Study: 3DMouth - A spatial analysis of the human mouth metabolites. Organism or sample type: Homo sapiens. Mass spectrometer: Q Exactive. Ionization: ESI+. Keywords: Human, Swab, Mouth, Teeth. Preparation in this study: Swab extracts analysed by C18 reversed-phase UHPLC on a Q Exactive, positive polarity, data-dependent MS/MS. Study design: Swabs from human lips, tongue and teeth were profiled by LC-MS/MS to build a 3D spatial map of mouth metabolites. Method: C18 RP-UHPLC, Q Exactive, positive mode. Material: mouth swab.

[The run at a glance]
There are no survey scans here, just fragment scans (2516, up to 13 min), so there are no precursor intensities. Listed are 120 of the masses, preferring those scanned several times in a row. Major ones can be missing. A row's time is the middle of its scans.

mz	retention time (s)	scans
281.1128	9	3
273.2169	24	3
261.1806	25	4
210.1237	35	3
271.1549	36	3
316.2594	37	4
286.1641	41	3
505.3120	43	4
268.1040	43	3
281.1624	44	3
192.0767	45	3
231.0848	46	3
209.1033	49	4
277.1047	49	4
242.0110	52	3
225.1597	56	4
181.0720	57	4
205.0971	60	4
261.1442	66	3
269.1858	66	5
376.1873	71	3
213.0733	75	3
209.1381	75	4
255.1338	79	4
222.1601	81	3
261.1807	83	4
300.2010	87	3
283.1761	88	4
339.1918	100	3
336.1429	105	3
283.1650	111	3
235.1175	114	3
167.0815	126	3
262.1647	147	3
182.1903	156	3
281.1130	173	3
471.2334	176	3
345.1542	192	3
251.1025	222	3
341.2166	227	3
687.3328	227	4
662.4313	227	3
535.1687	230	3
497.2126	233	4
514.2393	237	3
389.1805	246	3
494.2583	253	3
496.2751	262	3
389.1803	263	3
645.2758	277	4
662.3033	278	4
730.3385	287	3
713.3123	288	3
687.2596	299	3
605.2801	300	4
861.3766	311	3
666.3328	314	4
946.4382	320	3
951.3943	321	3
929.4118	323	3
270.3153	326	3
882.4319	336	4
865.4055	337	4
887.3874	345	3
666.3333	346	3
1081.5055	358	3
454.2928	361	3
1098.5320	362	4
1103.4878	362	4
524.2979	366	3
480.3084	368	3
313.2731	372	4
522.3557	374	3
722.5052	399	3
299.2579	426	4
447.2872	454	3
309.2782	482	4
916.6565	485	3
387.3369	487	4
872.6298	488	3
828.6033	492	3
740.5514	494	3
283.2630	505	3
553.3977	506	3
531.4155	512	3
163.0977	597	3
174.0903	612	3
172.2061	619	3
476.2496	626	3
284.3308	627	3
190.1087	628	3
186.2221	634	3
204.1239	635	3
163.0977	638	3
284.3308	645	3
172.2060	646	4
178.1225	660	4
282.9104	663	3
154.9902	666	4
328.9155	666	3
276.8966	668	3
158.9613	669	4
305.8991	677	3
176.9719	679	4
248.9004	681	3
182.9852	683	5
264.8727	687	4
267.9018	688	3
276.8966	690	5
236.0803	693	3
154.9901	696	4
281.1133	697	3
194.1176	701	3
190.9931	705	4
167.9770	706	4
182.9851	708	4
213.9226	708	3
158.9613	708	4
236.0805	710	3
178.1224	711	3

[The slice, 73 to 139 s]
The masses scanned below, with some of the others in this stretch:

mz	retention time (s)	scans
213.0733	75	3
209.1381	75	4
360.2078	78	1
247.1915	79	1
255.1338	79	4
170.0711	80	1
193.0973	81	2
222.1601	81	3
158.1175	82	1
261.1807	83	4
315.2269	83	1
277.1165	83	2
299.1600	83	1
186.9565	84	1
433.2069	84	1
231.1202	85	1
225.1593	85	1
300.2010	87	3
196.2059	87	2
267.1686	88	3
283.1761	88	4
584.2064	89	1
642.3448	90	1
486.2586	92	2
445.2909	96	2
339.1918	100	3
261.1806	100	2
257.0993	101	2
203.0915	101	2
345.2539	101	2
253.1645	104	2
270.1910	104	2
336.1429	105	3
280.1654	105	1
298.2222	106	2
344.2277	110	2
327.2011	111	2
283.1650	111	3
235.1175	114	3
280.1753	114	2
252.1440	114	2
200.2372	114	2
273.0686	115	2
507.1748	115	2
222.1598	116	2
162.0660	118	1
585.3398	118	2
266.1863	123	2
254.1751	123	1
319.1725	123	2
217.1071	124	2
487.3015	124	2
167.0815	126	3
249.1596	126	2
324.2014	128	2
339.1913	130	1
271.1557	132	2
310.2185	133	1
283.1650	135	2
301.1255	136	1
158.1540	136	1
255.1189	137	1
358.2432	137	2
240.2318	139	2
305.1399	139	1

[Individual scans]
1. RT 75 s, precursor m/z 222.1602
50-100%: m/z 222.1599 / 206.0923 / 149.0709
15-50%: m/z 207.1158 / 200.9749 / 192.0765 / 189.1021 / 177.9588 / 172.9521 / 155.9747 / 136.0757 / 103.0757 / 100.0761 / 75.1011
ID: C12H20N3O+; most likely C12H19N3O as [M+H]+. No structure assigned. Much of the strong signal is not assigned to this ion.

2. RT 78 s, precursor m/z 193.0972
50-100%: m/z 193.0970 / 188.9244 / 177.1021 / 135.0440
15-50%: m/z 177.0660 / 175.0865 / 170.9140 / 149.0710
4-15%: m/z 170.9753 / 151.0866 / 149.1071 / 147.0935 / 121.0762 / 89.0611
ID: Ion formula C10H13N2O2+; adduct and structure open.

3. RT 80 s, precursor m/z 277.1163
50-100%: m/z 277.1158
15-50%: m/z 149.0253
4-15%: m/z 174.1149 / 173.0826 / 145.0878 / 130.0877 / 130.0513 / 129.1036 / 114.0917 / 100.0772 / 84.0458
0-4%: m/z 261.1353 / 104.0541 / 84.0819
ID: Best ion formula, uncertain: C12H18N2NaO4+.

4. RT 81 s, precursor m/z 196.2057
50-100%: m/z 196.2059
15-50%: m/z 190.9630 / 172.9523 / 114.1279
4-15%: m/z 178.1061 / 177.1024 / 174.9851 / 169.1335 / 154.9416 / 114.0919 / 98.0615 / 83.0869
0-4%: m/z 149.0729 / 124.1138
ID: Best ion formula, uncertain: C13H26N+.

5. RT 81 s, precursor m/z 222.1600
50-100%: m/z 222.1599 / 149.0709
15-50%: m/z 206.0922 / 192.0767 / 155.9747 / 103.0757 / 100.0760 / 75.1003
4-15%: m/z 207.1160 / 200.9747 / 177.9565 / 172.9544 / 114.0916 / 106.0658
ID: C12H20N3O+; most likely C12H19N3O as [M+H]+. No structure assigned.

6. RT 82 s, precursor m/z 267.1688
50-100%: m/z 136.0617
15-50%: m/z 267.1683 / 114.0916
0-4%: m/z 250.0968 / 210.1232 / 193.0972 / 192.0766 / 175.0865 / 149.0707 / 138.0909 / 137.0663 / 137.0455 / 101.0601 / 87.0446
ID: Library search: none. No formula scored well. Low-mass fragments fit 136.0617 C5H6N5+, 114.0916 C6H12NO+.

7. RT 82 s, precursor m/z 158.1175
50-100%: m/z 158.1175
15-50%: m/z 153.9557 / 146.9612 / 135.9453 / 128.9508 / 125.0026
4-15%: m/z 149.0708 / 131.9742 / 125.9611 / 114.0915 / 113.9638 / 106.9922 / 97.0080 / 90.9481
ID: Best ion formula, uncertain: C8H16NO2+. This spectrum alone may not be enough to confirm it. Much of the strong signal is not assigned to this ion.

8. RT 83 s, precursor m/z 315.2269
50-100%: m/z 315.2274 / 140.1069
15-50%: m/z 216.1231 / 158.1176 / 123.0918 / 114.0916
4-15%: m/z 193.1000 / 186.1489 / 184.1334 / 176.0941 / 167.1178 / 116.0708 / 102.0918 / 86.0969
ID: The ion at 158.1176 would be the monomer if this is a proton-bound dimer. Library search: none. Ranked ion formulas (unconfirmed): C16H31N2O4+, score 0.17. Low-mass fragments fit 158.1176 C8H16NO2+, 140.1069 C8H14NO+, 123.0918 C7H11N2+, 116.0708 C5H10NO2+, 114.0916 C6H12NO+, 102.0918 C5H12NO+, 86.0969 C5H12N+.

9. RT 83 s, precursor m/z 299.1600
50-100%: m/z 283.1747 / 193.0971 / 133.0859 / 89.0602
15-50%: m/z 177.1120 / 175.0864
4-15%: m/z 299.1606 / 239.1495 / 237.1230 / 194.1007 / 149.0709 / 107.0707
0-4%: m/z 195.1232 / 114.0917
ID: Best ion formula, uncertain: C14H23N2O5+. This scan alone may not settle the call.
Fragment ions: 299.1606 = C14H23N2O5+ (precursor); 237.1230 = C12H17N2O3+ loss of C2H6O2; 193.0971 = C10H13N2O2+ loss of C4H10O3; 177.1120 = C8H17O4+ loss of C6H6N2O; 149.0709 = C8H9N2O+ loss of C6H14O4; 133.0859 = C6H13O3+ loss of C8H10N2O2; 107.0707 = C4H11O3+ loss of C10H12N2O2; 89.0602 = C4H9O2+

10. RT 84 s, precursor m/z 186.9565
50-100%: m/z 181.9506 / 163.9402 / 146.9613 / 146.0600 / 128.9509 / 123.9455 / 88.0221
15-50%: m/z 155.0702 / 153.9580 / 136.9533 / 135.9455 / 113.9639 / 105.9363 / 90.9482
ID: Likely inorganic or metal-containing ion.

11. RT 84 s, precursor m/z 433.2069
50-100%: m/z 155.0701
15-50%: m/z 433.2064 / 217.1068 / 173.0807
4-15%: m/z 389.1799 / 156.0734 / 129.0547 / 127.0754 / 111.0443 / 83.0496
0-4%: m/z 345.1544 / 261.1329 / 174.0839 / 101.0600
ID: Tentatively 1,4,7,14,17,20-hexaoxacyclohexacosane-8,13,21,26-tetrone, O=C1CCCCC(=O)OCCOCCOC(=O)CCCCC(=O)OCCOCCO1 (C20H32O10, [M+H]+). Likely class: Carboxylic acids and derivatives.
Fragment ions: 433.2064 = C20H33O10+ (precursor); 217.1068 = C10H17O5+; 173.0807 = C8H13O4+; 129.0547 = C6H9O3+; 127.0754 = C7H11O2+; 111.0443 = C6H7O2+; 83.0496 = C5H7O+
Chance of each structure for C20H32O10 [M+H]+: 1,4,7,14,17,20-hexaoxacyclohexacosane-8,13,21,26-tetrone, O=C1CCCCC(=O)OCCOCCOC(=O)CCCCC(=O)OCCOCCO1: 0.67; not listed: 0.33

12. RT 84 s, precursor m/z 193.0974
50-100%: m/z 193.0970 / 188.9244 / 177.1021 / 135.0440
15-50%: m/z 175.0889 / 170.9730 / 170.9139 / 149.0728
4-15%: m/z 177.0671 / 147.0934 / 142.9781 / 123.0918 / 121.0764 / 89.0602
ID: Best ion formula, uncertain: C10H13N2O2+. This spectrum alone may not be enough to confirm it.

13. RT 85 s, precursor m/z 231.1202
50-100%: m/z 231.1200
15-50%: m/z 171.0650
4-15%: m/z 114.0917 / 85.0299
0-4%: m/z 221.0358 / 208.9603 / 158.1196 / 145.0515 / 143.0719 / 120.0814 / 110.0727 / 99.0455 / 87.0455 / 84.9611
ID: Ion formula C9H20NaO5+; adduct and structure open. This ion alone may not settle the call.

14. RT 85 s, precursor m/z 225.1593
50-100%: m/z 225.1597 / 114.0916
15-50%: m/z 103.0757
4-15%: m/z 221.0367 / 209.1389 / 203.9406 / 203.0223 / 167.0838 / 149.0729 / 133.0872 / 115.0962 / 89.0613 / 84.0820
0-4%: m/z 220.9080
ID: Best ion formula, uncertain: C12H21N2O2+. This scan alone may not settle the call.
Fragment ions: 225.1597 = C12H21N2O2+ (precursor); 114.0916 = C6H12NO+ loss of C6H9NO; 103.0757 = C5H11O2+ loss of C7H10N2; 84.0820 = C5H10N+ loss of C7H11NO2

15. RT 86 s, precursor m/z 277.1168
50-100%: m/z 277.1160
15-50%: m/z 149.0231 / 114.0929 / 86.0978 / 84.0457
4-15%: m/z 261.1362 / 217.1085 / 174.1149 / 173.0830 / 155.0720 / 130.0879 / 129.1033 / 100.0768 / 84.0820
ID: Best ion formula, uncertain: C12H18N2NaO4+. This ion alone may not settle the call.
Fragment ions: 277.1160 = C12H18N2NaO4+ (precursor); 217.1085 = C11H16NNaO2+•; 174.1149 = C11H14N2+•; 173.0830 = C11H11NO+•; 149.0231 = C8H5O3+; 129.1033 = C6H13N2O+ loss of C6H5NaO3; 100.0768 = C5H10NO+ loss of C7H8NNaO3

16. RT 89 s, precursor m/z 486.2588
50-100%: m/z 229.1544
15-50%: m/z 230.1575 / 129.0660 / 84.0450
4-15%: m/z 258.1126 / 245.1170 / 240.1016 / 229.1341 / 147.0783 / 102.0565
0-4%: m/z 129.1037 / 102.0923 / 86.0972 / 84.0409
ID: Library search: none. No formula scored well. Low-mass fragments fit 129.0660 C5H9N2O2+, 84.0450 C4H6NO+.

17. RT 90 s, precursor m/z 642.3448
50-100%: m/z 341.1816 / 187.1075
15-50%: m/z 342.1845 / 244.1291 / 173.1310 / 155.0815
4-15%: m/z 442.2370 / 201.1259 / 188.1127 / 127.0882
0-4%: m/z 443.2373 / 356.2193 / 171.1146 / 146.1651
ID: C28H48N7O10+; most likely C28H47N7O10 as [M+H]+. No structure assigned. Likely class: Polypeptides.
Fragment ions: 244.1291 = C10H18N3O4+; 201.1259 = C12H15N3+•; 187.1075 = C8H15N2O3+
Chance of each structure for C28H47N7O10 [M+H]+: CC(NC(=O)C1CCCN1C(=O)CNC(=O)C1CCCN1C(=O)C(NC(=O)C(NC(=O)C(N)C(C)O)C(C)C)C(C)O)C(=O)O (in silico): 0.14; not listed: 0.86

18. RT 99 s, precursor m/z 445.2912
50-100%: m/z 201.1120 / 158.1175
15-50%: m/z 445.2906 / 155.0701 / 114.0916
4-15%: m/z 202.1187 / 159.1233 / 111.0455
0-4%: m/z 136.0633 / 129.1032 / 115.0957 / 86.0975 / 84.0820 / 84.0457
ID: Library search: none. Ranked ion formulas (unconfirmed): C22H41N2O7+, score 0.37. Low-mass fragments fit 114.0916 C6H12NO+.

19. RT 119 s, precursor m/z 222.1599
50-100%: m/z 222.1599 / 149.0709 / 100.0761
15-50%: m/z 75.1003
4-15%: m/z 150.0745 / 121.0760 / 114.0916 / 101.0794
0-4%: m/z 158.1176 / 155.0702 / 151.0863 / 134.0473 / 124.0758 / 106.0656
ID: C12H20N3O+; most likely C12H19N3O as [M+H]+. No structure assigned.
Fragment ions: 222.1599 = C12H20N3O+ (precursor); 151.0863 = C8H11N2O+ loss of C4H9N; 149.0709 = C8H9N2O+ loss of C4H11N; 124.0758 = C7H10NO+ loss of C5H10N2; 121.0760 = C7H9N2+ loss of C5H11NO; 114.0916 = C6H12NO+ loss of C6H8N2; 100.0761 = C5H10NO+ loss of C7H10N2
Chance of each structure for C12H19N3O [M+H]+: 3-(3-amino-4-methylphenyl)-1,1-diethylurea, CCN(CC)C(=O)Nc1ccc(C)c(N)c1: 0.12; 3-(3-amino-2-methylphenyl)-1,1-diethylurea, CCN(CC)C(=O)Nc1cccc(N)c1C: 0.11; 3-(5-amino-2-methylphenyl)-1,1-diethylurea, CCN(CC)C(=O)Nc1cc(N)ccc1C: 0.08; not listed: 0.69

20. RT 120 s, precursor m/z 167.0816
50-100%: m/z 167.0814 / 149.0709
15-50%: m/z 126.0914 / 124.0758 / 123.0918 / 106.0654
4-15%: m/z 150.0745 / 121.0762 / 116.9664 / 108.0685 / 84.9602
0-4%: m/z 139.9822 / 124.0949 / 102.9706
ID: C8H11N2O2+; most likely C8H10N2O2 as [M+H]+. No structure assigned.
Fragment ions: 167.0814 = C8H11N2O2+ (precursor); 149.0709 = C8H9N2O+ loss of H2O; 124.0758 = C7H10NO+ loss of HNCO; 123.0918 = C7H11N2+ loss of CO2; 121.0762 = C7H9N2+ loss of CH2O2; 106.0654 = C7H8N+ loss of CH3NO2

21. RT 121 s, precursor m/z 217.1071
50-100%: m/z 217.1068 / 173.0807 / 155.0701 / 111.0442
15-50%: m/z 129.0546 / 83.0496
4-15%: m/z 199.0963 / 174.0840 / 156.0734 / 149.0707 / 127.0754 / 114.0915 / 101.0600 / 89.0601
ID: Ion formula C10H17O5+; adduct and structure open.
Fragment ions: 217.1068 = C10H17O5+ (precursor); 199.0963 = C10H15O4+ loss of H2O; 173.0807 = C8H13O4+ loss of C2H4O; 129.0546 = C6H9O3+ loss of C4H8O2; 127.0754 = C7H11O2+ loss of C3H6O3; 111.0442 = C6H7O2+ loss of C4H10O3; 101.0600 = C5H9O2+ loss of C5H8O3; 89.0601 = C4H9O2+ loss of C6H8O3; 83.0496 = C5H7O+ loss of C5H10O4

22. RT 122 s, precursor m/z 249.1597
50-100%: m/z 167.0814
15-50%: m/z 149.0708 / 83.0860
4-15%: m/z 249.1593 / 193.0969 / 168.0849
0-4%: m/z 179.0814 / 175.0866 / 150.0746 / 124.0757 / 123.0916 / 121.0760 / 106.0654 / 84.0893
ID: C14H21N2O2+; most likely C14H20N2O2 as [M+H]+. No structure assigned. Likely class: Benzene and substituted derivatives.
Fragment ions: 249.1593 = C14H21N2O2+ (precursor); 193.0969 = C10H13N2O2+ loss of C4H8; 167.0814 = C8H11N2O2+ loss of C6H10; 149.0708 = C8H9N2O+ loss of C6H12O; 83.0860 = C6H11+ loss of C8H10N2O2

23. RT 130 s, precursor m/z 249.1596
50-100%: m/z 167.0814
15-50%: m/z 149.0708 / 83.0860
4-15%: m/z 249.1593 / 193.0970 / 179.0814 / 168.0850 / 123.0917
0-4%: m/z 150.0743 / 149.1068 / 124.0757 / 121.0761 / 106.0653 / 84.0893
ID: C14H21N2O2+; most likely C14H20N2O2 as [M+H]+. No structure assigned. Likely class: Benzene and substituted derivatives.
Fragment ions: 249.1593 = C14H21N2O2+ (precursor); 193.0970 = C10H13N2O2+ loss of C4H8; 179.0814 = C9H11N2O2+ loss of C5H10; 167.0814 = C8H11N2O2+ loss of C6H10; 149.0708 = C8H9N2O+ loss of C6H12O; 123.0917 = C7H11N2+ loss of C7H10O2; 83.0860 = C6H11+ loss of C8H10N2O2

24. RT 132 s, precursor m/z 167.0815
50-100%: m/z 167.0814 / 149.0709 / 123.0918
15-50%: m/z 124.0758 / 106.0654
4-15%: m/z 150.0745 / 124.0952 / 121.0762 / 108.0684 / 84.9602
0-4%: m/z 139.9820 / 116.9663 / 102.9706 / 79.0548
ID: Ion formula C8H11N2O2+; adduct and structure open.
Fragment ions: 167.0814 = C8H11N2O2+ (precursor); 149.0709 = C8H9N2O+ loss of H2O; 124.0758 = C7H10NO+ loss of HNCO; 123.0918 = C7H11N2+ loss of CO2; 121.0762 = C7H9N2+ loss of CH2O2; 108.0684 = C6H8N2+•; 106.0654 = C7H8N+ loss of CH3NO2

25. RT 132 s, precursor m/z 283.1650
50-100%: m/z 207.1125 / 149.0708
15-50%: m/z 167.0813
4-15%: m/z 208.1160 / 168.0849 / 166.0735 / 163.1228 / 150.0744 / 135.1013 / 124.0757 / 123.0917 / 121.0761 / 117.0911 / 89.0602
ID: C14H23N2O4+; most likely C14H22N2O4 as [M+H]+. No structure assigned. Likely class: Benzene and substituted derivatives.
Fragment ions: 207.1125 = C11H15N2O2+ loss of C3H8O2; 167.0813 = C8H11N2O2+ loss of C6H12O2; 163.1228 = C10H15N2+ loss of C4H8O4; 149.0708 = C8H9N2O+ loss of C6H14O3; 135.1013 = C6H15O3+ loss of C8H8N2O; 124.0757 = C7H10NO+ loss of C7H13NO3; 123.0917 = C7H11N2+ loss of C7H12O4; 121.0761 = C7H9N2+ loss of C7H14O4; 117.0911 = C6H13O2+ loss of C8H10N2O2

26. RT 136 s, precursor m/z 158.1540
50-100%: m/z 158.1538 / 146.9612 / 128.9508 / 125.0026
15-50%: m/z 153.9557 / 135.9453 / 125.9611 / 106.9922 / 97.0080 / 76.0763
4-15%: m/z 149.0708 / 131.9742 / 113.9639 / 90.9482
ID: C9H20NO+; most likely C9H19NO as [M+H]+. No structure assigned. Much of the strong signal is not assigned to this ion.

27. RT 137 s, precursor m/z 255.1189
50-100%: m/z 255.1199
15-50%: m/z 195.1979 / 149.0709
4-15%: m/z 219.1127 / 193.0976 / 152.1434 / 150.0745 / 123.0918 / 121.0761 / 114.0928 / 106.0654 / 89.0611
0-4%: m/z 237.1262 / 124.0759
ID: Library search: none. No formula scored well.

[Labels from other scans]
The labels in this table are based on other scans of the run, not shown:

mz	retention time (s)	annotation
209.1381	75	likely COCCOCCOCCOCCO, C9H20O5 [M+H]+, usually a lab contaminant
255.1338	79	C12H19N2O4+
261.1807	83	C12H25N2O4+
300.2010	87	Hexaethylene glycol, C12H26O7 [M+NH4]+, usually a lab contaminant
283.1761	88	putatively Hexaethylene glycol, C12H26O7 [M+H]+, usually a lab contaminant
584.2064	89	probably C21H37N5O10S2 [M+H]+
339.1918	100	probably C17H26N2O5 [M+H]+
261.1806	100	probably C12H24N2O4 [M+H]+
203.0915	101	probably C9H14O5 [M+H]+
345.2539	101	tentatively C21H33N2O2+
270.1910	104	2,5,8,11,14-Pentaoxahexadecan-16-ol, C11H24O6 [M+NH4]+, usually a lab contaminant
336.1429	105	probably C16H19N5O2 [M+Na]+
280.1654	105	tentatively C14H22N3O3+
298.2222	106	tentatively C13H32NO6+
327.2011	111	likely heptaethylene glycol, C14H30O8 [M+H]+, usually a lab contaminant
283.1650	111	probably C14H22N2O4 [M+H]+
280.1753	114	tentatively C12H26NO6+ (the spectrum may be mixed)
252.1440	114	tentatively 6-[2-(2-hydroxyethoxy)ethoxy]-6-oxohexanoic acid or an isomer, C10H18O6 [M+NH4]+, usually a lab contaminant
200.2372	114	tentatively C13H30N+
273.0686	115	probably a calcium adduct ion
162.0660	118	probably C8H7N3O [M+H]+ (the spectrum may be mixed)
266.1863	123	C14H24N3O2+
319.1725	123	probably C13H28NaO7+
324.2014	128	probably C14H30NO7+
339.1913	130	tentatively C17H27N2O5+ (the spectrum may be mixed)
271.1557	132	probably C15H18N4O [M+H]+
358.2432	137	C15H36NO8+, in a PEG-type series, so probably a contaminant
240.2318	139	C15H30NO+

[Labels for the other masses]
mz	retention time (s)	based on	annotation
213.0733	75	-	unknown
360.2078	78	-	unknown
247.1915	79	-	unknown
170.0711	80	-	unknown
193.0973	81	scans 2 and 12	probably C10H13N2O2+
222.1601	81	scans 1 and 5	probably C12H19N3O [M+H]+ (the spectrum may be mixed)
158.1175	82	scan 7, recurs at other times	tentatively C8H16NO2+ (the spectrum may be mixed) (perhaps background, or a peak's tail)
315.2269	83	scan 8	unknown
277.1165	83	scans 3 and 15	tentatively C12H18N2NaO4+
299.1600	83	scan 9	tentatively C14H23N2O5+
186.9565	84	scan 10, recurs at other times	probably an inorganic or metal-containing ion (perhaps background, or a peak's tail)
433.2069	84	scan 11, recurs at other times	tentatively 1,4,7,14,17,20-hexaoxacyclohexacosane-8,13,21,26-tetrone, C20H32O10 [M+H]+, usually a lab contaminant (perhaps background, or a peak's tail)
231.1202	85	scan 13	probably C9H20NaO5+
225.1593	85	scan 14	tentatively C12H21N2O2+
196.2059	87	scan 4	tentatively C13H26N+
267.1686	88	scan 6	unknown
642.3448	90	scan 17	probably C28H47N7O10 [M+H]+
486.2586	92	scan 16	unknown
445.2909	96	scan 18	unknown
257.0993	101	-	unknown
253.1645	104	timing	probably [M+H]+ of the molecule that gives 270.1910 (2,5,8,11,14-Pentaoxahexadecan-16-ol), usually a lab contaminant
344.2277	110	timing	probably [M+NH4]+ of the molecule that gives 327.2011 (likely heptaethylene glycol), usually a lab contaminant
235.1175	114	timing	probably [M+H]+ of the molecule that gives 252.1440 (C10H18O6), usually a lab contaminant
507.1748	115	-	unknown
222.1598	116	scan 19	probably C12H19N3O [M+H]+
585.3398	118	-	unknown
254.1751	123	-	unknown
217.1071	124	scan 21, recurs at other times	C10H17O5+ (perhaps background, or a peak's tail)
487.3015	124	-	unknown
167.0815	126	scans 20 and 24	probably C8H10N2O2 [M+H]+
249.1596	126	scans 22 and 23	probably C14H20N2O2 [M+H]+
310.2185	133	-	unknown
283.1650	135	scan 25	probably C14H22N2O4 [M+H]+
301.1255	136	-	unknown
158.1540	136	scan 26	probably C9H19NO [M+H]+ (the spectrum may be mixed)
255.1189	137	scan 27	unknown
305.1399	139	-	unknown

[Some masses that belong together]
- At 104 s, 2 masses probably come from one molecule, 2,5,8,11,14-Pentaoxahexadecan-16-ol (C11H24O6), usually a lab contaminant: 270.1910 [M+NH4]+ and 253.1645 [M+H]+.
- At 111 s, 2 masses probably come from one molecule, likely heptaethylene glycol (C14H30O8), usually a lab contaminant: 327.2011 [M+H]+ and 344.2277 [M+NH4]+.
- At 114 s, 2 masses probably come from one molecule, tentatively 6-[2-(2-hydroxyethoxy)ethoxy]-6-oxohexanoic acid or an isomer (C10H18O6), usually a lab contaminant: 252.1440 [M+NH4]+ and 235.1175 [M+H]+.